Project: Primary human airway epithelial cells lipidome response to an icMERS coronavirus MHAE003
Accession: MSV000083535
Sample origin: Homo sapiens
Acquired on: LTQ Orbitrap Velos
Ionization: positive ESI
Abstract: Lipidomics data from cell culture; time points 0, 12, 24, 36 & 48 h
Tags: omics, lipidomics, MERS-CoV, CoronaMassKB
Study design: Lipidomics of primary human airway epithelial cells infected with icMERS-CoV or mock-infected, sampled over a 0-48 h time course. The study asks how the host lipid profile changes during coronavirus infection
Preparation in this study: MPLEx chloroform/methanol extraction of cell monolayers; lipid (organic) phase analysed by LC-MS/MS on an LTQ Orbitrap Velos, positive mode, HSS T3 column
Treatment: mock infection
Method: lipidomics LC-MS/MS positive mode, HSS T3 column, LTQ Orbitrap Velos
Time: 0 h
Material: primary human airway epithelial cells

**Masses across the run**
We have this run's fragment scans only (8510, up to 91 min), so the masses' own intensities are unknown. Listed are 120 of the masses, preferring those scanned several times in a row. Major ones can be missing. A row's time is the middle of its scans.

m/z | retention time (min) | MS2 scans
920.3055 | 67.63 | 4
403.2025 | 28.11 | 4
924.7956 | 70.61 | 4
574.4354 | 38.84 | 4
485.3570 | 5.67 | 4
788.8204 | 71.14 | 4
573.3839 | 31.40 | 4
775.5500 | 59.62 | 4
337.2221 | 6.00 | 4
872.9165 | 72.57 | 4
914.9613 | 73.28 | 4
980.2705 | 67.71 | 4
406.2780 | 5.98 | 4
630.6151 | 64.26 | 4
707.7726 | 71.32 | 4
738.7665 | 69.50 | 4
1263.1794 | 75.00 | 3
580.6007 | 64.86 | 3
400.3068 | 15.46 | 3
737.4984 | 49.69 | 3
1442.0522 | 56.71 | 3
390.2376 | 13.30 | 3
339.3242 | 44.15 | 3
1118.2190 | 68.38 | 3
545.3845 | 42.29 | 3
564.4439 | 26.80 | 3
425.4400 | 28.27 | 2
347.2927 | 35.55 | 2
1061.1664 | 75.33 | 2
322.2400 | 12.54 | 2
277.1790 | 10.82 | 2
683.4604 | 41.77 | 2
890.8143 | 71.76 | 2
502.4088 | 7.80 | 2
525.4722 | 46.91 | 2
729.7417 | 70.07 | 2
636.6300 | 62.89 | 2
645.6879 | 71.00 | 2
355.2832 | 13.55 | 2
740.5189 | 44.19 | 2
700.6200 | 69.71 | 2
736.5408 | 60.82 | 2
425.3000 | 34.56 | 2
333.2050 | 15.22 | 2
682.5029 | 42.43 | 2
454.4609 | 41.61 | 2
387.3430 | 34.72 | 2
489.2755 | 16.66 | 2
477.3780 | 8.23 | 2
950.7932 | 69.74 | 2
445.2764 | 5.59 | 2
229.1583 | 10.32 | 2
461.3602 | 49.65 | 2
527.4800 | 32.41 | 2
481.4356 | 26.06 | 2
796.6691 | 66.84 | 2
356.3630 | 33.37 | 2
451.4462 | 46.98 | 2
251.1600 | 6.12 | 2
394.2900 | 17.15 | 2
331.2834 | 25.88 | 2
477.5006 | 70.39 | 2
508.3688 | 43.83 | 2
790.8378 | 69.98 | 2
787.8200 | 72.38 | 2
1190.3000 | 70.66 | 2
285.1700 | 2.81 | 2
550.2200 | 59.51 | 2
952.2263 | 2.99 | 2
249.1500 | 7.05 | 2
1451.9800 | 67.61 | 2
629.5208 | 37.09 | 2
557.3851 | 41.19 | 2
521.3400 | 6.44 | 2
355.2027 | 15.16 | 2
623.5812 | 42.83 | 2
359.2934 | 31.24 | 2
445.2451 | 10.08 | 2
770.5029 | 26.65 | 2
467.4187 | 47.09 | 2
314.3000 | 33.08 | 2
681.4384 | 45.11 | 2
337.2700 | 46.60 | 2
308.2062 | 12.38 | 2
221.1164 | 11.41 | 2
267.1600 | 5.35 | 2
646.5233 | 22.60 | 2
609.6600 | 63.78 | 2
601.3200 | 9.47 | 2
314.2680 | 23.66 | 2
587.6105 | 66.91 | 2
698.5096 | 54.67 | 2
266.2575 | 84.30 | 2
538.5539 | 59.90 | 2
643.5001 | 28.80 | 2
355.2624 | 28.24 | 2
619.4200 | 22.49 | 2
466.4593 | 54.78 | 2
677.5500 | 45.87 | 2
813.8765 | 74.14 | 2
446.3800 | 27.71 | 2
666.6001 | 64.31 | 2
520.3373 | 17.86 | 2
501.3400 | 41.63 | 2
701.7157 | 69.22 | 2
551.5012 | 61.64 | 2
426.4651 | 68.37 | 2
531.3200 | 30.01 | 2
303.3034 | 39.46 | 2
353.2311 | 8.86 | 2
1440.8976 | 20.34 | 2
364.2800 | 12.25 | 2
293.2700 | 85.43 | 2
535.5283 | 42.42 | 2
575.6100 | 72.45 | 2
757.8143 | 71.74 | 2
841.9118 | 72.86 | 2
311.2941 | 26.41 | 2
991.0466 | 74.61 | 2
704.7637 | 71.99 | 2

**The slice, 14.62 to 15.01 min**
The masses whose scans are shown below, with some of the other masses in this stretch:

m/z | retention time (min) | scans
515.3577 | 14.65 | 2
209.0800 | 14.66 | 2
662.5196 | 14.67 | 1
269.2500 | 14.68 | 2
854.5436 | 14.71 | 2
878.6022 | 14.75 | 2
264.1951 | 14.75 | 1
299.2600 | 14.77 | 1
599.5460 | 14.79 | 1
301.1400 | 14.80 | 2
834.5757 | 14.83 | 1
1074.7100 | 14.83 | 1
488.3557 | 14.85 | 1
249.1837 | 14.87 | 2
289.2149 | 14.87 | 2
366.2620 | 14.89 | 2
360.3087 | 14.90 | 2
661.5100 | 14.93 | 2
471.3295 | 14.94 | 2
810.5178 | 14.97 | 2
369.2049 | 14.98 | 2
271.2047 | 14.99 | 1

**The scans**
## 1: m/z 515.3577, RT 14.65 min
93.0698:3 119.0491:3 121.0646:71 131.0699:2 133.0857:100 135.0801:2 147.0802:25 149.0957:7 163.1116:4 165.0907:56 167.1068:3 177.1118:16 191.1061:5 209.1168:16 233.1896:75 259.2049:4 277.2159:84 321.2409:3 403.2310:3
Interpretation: [M+H]+ of C28H50O8; best candidate, uncertain: CC(C)(C)CC(C)(C)c1ccc(OCCOCCOCCOCCOCCOCCOCCO)cc1. (p = 0.67). Class: Benzene and substituted derivatives.
Peak formulas, by exact mass:
  121.0646 = C8H9O+
  147.0802 = C10H11O+
  149.0957 = C10H13O+
  163.1116 = C11H15O+
  165.0907 = C10H13O2+
  191.1061 = C12H15O2+
  209.1168 = C12H17O3+
  233.1896 = C16H25O+
  277.2159 = C18H29O2+
Candidates for C28H50O8 [M+H]+, with the chance of each:
  CC(C)(C)CC(C)(C)c1ccc(OCCOCCOCCOCCOCCOCCOCCO)cc1 (67%)
  CCCCCCCCc1ccc(OCCOCCOCCOCCOCCOCCOCCO)cc1 (3%)
  not listed (30%)

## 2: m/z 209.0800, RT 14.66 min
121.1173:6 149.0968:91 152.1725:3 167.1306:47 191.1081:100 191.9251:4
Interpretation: Tentative composition C11H13O4+. Some main peaks are unassigned, so the spectrum may be mixed.

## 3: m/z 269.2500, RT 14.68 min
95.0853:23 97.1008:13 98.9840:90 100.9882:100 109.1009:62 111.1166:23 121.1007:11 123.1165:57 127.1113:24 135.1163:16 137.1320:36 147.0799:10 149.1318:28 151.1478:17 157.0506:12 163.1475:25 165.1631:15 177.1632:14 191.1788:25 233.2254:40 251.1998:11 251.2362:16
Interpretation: Not annotated.

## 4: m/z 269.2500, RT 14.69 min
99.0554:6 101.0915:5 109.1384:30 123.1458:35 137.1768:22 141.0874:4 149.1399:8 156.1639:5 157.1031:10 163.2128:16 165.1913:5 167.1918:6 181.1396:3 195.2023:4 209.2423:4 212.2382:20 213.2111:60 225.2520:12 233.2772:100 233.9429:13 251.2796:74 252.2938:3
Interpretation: No confident match or formula.

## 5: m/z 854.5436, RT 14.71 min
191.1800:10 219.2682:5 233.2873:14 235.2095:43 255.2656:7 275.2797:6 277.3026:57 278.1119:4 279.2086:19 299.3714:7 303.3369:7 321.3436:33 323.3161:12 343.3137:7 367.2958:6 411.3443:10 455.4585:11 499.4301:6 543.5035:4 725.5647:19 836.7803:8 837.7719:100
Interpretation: Composition C42H80NO16+; not identified further. A better scan would help confirm this. Some main peaks are unassigned, so the spectrum may be mixed.

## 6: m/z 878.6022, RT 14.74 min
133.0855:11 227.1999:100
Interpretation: Likely CCCCCCCCCCCC(=O)OCCOCCOCCOCCOCCOCCOCCOCCOCCOCCOCCOCCOCCOCCOCCO or a close isomer (C42H84O17, [M+NH4]+). (p = 0.75). Class: Fatty Acyls.
Peak formulas, by exact mass:
  133.0855 = C6H13O3+
  227.1999 = C14H27O2+

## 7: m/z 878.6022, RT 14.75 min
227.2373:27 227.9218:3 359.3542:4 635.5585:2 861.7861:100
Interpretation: Composition C42H88NO17+; not identified further. A better scan would help confirm this. Some main peaks are unassigned, so the spectrum may be mixed.

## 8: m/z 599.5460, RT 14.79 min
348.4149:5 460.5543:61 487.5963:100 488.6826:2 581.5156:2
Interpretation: Composition C35H67N8+; not identified further. A better scan would help confirm this. Some main peaks are unassigned, so the spectrum may be mixed.

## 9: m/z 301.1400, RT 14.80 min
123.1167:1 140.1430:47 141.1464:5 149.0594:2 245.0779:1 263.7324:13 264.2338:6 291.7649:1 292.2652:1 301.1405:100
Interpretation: Tentative composition C16H22NaO4+. A better scan would help confirm this.

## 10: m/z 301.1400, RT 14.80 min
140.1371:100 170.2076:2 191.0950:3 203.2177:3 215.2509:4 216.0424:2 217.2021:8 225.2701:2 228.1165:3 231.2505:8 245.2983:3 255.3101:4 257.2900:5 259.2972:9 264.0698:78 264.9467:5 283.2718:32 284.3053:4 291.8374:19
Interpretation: Tentative composition C16H22NaO4+. A better scan would help confirm this. Some main peaks are unassigned, so the spectrum may be mixed.

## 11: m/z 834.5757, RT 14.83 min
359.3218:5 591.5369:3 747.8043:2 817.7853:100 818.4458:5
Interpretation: Tentative composition C40H84NO16+. A better scan would help confirm this. Some main peaks are unassigned, so the spectrum may be mixed.

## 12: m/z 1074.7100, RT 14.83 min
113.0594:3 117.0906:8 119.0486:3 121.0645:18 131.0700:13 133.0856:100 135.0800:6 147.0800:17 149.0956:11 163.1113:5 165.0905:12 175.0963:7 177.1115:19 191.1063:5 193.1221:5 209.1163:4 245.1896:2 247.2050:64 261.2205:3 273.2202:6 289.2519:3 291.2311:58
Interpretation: Tentative composition C53H104NO20+. (p = 0.53).
Peak formulas, by exact mass:
  117.0906 = C6H13O2+
  121.0645 = C8H9O+
  131.0700 = C6H11O3+
  133.0856 = C6H13O3+
  135.0800 = C9H11O+
  147.0800 = C10H11O+
  149.0956 = C10H13O+
  163.1113 = C11H15O+
  165.0905 = C10H13O2+
  175.0963 = C8H15O4+
  177.1115 = C8H17O4+
  191.1063 = C12H15O2+
  193.1221 = C12H17O2+
  209.1163 = C12H17O3+
  247.2050 = C17H27O+
  273.2202 = C19H29O+
  291.2311 = C19H31O2+
Candidates for C53H100O20 [M+NH4]+, with the chance of each:
  CCCCCCCCCc1ccc(OCCOCCOCCOCCOCCOCCOCCOCCOCCOCCOCCOCCOCCOCCOCCOCCOCCOCCOCCO)cc1 (44%)
  not listed (56%)

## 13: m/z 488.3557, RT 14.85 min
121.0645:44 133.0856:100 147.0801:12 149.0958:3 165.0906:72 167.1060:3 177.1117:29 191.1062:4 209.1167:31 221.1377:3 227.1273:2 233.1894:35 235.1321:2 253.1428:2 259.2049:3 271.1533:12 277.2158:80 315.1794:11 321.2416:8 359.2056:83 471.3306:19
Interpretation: Likely CC(C)(C)CC(C)(C)c1ccc(OCCOCCOCCOCCOCCOCCO)cc1 (C26H46O7, [M+NH4]+). (p = 0.73). Class: Benzene and substituted derivatives.
Peak formulas, by exact mass:
  121.0645 = C8H9O+
  147.0801 = C10H11O+
  165.0906 = C10H13O2+
  191.1062 = C12H15O2+
  209.1167 = C12H17O3+
  233.1894 = C16H25O+
  271.1533 = C14H23O5+
  315.1794 = C16H27O6+ (loss of C10H23NO)
  359.2056 = C18H31O7+ (loss of C8H19N)
  471.3306 = C26H47O7+ (loss of NH3)
Candidates for C26H46O7 [M+NH4]+, with the chance of each:
  CC(C)(C)CC(C)(C)c1ccc(OCCOCCOCCOCCOCCOCCO)cc1 (73%)
  not listed (27%)

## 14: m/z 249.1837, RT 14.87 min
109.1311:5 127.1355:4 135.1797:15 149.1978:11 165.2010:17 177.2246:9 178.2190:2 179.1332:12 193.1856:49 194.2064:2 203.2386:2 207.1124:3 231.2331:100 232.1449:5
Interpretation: Composition C16H25O2+; not identified further. A better scan would help confirm this. Some main peaks are unassigned, so the spectrum may be mixed.

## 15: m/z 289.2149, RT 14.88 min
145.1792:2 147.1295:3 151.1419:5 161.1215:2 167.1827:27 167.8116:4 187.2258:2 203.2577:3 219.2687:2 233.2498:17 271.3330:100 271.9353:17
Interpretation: Composition C19H29O2+; not identified further. A better scan would help confirm this. Some main peaks are unassigned, so the spectrum may be mixed.

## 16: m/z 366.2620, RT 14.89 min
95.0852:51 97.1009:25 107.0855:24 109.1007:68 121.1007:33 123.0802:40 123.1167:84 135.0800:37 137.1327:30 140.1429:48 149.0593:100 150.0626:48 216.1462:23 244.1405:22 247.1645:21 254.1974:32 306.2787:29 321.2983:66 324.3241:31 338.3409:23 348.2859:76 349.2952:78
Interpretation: Fragments with one fitting formula: 140.1429 C9H18N+, 137.1327 C10H17+, 123.1167 C9H15+, 121.1007 C9H13+, 109.1007 C8H13+, 107.0855 C8H11+, 97.1009 C7H13+, 95.0852 C7H11+.

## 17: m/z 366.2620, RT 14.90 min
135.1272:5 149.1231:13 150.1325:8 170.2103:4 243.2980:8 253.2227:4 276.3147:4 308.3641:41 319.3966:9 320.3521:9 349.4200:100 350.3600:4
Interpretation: Tentative composition C21H36NO4+. A better scan would help confirm this. Some main peaks are unassigned, so the spectrum may be mixed.

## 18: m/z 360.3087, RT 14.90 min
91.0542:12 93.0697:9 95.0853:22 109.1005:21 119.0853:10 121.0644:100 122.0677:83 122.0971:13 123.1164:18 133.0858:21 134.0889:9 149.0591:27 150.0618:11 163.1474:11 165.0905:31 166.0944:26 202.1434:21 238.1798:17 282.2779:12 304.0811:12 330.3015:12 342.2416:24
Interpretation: Tentative composition C20H42NO4+. The call may need more than this one scan. (p = 0.56).
Peak formulas, by exact mass:
  91.0542 = C7H7+
  93.0697 = C7H9+
  95.0853 = C7H11+
  109.1005 = C8H13+
  119.0853 = C9H11+
  121.0644 = C8H9O+
  123.1164 = C9H15+
  163.1474 = C12H19+
  165.0905 = C10H13O2+
  202.1434 = C10H20NO3+ (loss of C10H22O)
  282.2779 = C18H36NO+ (loss of C2H6O3)
  330.3015 = C19H40NO3+ (loss of CH2O)

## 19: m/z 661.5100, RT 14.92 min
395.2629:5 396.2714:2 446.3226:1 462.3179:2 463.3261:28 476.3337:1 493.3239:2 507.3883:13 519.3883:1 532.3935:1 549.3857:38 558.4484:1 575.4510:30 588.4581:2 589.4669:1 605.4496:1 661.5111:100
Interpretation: Reads as inorganic or metal-containing ion. A better scan would help confirm this. (p = 0.78)

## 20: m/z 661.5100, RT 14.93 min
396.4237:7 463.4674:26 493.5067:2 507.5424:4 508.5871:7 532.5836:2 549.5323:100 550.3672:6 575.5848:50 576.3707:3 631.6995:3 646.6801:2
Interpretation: Reads as inorganic or metal-containing ion. (p = 0.80)

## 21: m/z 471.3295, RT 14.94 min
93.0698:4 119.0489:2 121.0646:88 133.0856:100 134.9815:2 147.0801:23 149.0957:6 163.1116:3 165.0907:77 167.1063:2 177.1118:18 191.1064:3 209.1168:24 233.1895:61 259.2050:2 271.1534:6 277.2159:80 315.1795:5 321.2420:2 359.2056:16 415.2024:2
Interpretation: [M+H]+ of C26H46O7; best candidate, uncertain: CC(C)(C)CC(C)(C)c1ccc(OCCOCCOCCOCCOCCOCCO)cc1. (p = 0.67). Class: Benzene and substituted derivatives.
Peak formulas, by exact mass:
  121.0646 = C8H9O+
  147.0801 = C10H11O+
  149.0957 = C10H13O+
  165.0907 = C10H13O2+
  209.1168 = C12H17O3+
  233.1895 = C16H25O+
  271.1534 = C14H23O5+
  277.2159 = C18H29O2+ (loss of C8H18O5)
  315.1795 = C16H27O6+ (loss of C10H20O)
  359.2056 = C18H31O7+ (loss of C8H16)
Candidates for C26H46O7 [M+H]+, with the chance of each:
  CC(C)(C)CC(C)(C)c1ccc(OCCOCCOCCOCCOCCOCCO)cc1 (67%)
  not listed (33%)

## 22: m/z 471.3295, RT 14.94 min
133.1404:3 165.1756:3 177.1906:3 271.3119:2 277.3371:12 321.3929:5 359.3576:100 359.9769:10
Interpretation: Composition C26H47O7+; not identified further. A better scan would help confirm this. Some main peaks are unassigned, so the spectrum may be mixed.

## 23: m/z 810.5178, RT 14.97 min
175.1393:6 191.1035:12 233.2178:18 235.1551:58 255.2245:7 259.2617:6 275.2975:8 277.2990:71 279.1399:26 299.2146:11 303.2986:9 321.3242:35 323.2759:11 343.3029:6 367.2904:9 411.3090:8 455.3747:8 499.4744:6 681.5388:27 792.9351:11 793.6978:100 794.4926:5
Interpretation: Composition C40H76NO15+; not identified further. A better scan would help confirm this. Some main peaks are unassigned, so the spectrum may be mixed.

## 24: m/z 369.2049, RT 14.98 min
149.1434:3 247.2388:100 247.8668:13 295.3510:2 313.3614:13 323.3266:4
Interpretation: Tentative composition C23H29O4+. A better scan would help confirm this. Some main peaks are unassigned, so the spectrum may be mixed.

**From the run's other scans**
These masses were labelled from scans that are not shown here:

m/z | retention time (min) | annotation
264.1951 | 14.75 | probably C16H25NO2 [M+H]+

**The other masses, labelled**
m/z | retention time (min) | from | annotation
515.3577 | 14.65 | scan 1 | tentatively CC(C)(C)CC(C)(C)c1ccc(OCCOCCOCCOCCOCCOCCOCCO)cc1, C28H50O8 [M+H]+, usually a lab contaminant
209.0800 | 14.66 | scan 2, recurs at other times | tentatively C11H13O4+ (the spectrum may be mixed) (perhaps background, or a peak's tail)
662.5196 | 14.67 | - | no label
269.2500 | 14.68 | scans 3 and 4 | no label
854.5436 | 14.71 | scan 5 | probably C42H80NO16+ (the spectrum may be mixed), in a PEG-type series, so probably a contaminant
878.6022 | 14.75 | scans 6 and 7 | likely CCCCCCCCCCCC(=O)OCCOCCOCCOCCOCCOCCOCCOCCOCCOCCOCCOCCOCCOCCOCCO or an isomer, C42H84O17 [M+NH4]+, usually a lab contaminant
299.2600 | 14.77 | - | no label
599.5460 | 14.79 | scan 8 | probably C35H67N8+ (the spectrum may be mixed)
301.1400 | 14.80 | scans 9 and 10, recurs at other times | tentatively C16H22NaO4+ (perhaps background, or a peak's tail)
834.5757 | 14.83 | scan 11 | tentatively C40H84NO16+ (the spectrum may be mixed)
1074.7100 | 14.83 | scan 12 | tentatively C53H104NO20+
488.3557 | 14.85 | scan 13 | likely CC(C)(C)CC(C)(C)c1ccc(OCCOCCOCCOCCOCCOCCO)cc1, C26H46O7 [M+NH4]+, usually a lab contaminant
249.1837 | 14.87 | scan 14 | probably C16H25O2+ (the spectrum may be mixed)
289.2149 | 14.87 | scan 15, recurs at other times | probably C19H29O2+ (the spectrum may be mixed) (perhaps background, or a peak's tail)
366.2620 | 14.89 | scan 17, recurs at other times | tentatively C21H36NO4+ (the spectrum may be mixed) (perhaps background, or a peak's tail)
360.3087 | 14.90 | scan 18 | tentatively C20H42NO4+
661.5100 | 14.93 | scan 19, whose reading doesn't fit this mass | no label
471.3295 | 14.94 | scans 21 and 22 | tentatively CC(C)(C)CC(C)(C)c1ccc(OCCOCCOCCOCCOCCOCCO)cc1, C26H46O7 [M+H]+, usually a lab contaminant
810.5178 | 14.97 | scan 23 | probably C40H76NO15+ (the spectrum may be mixed), in a PEG-type series, so probably a contaminant
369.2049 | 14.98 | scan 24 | tentatively C23H29O4+ (the spectrum may be mixed)
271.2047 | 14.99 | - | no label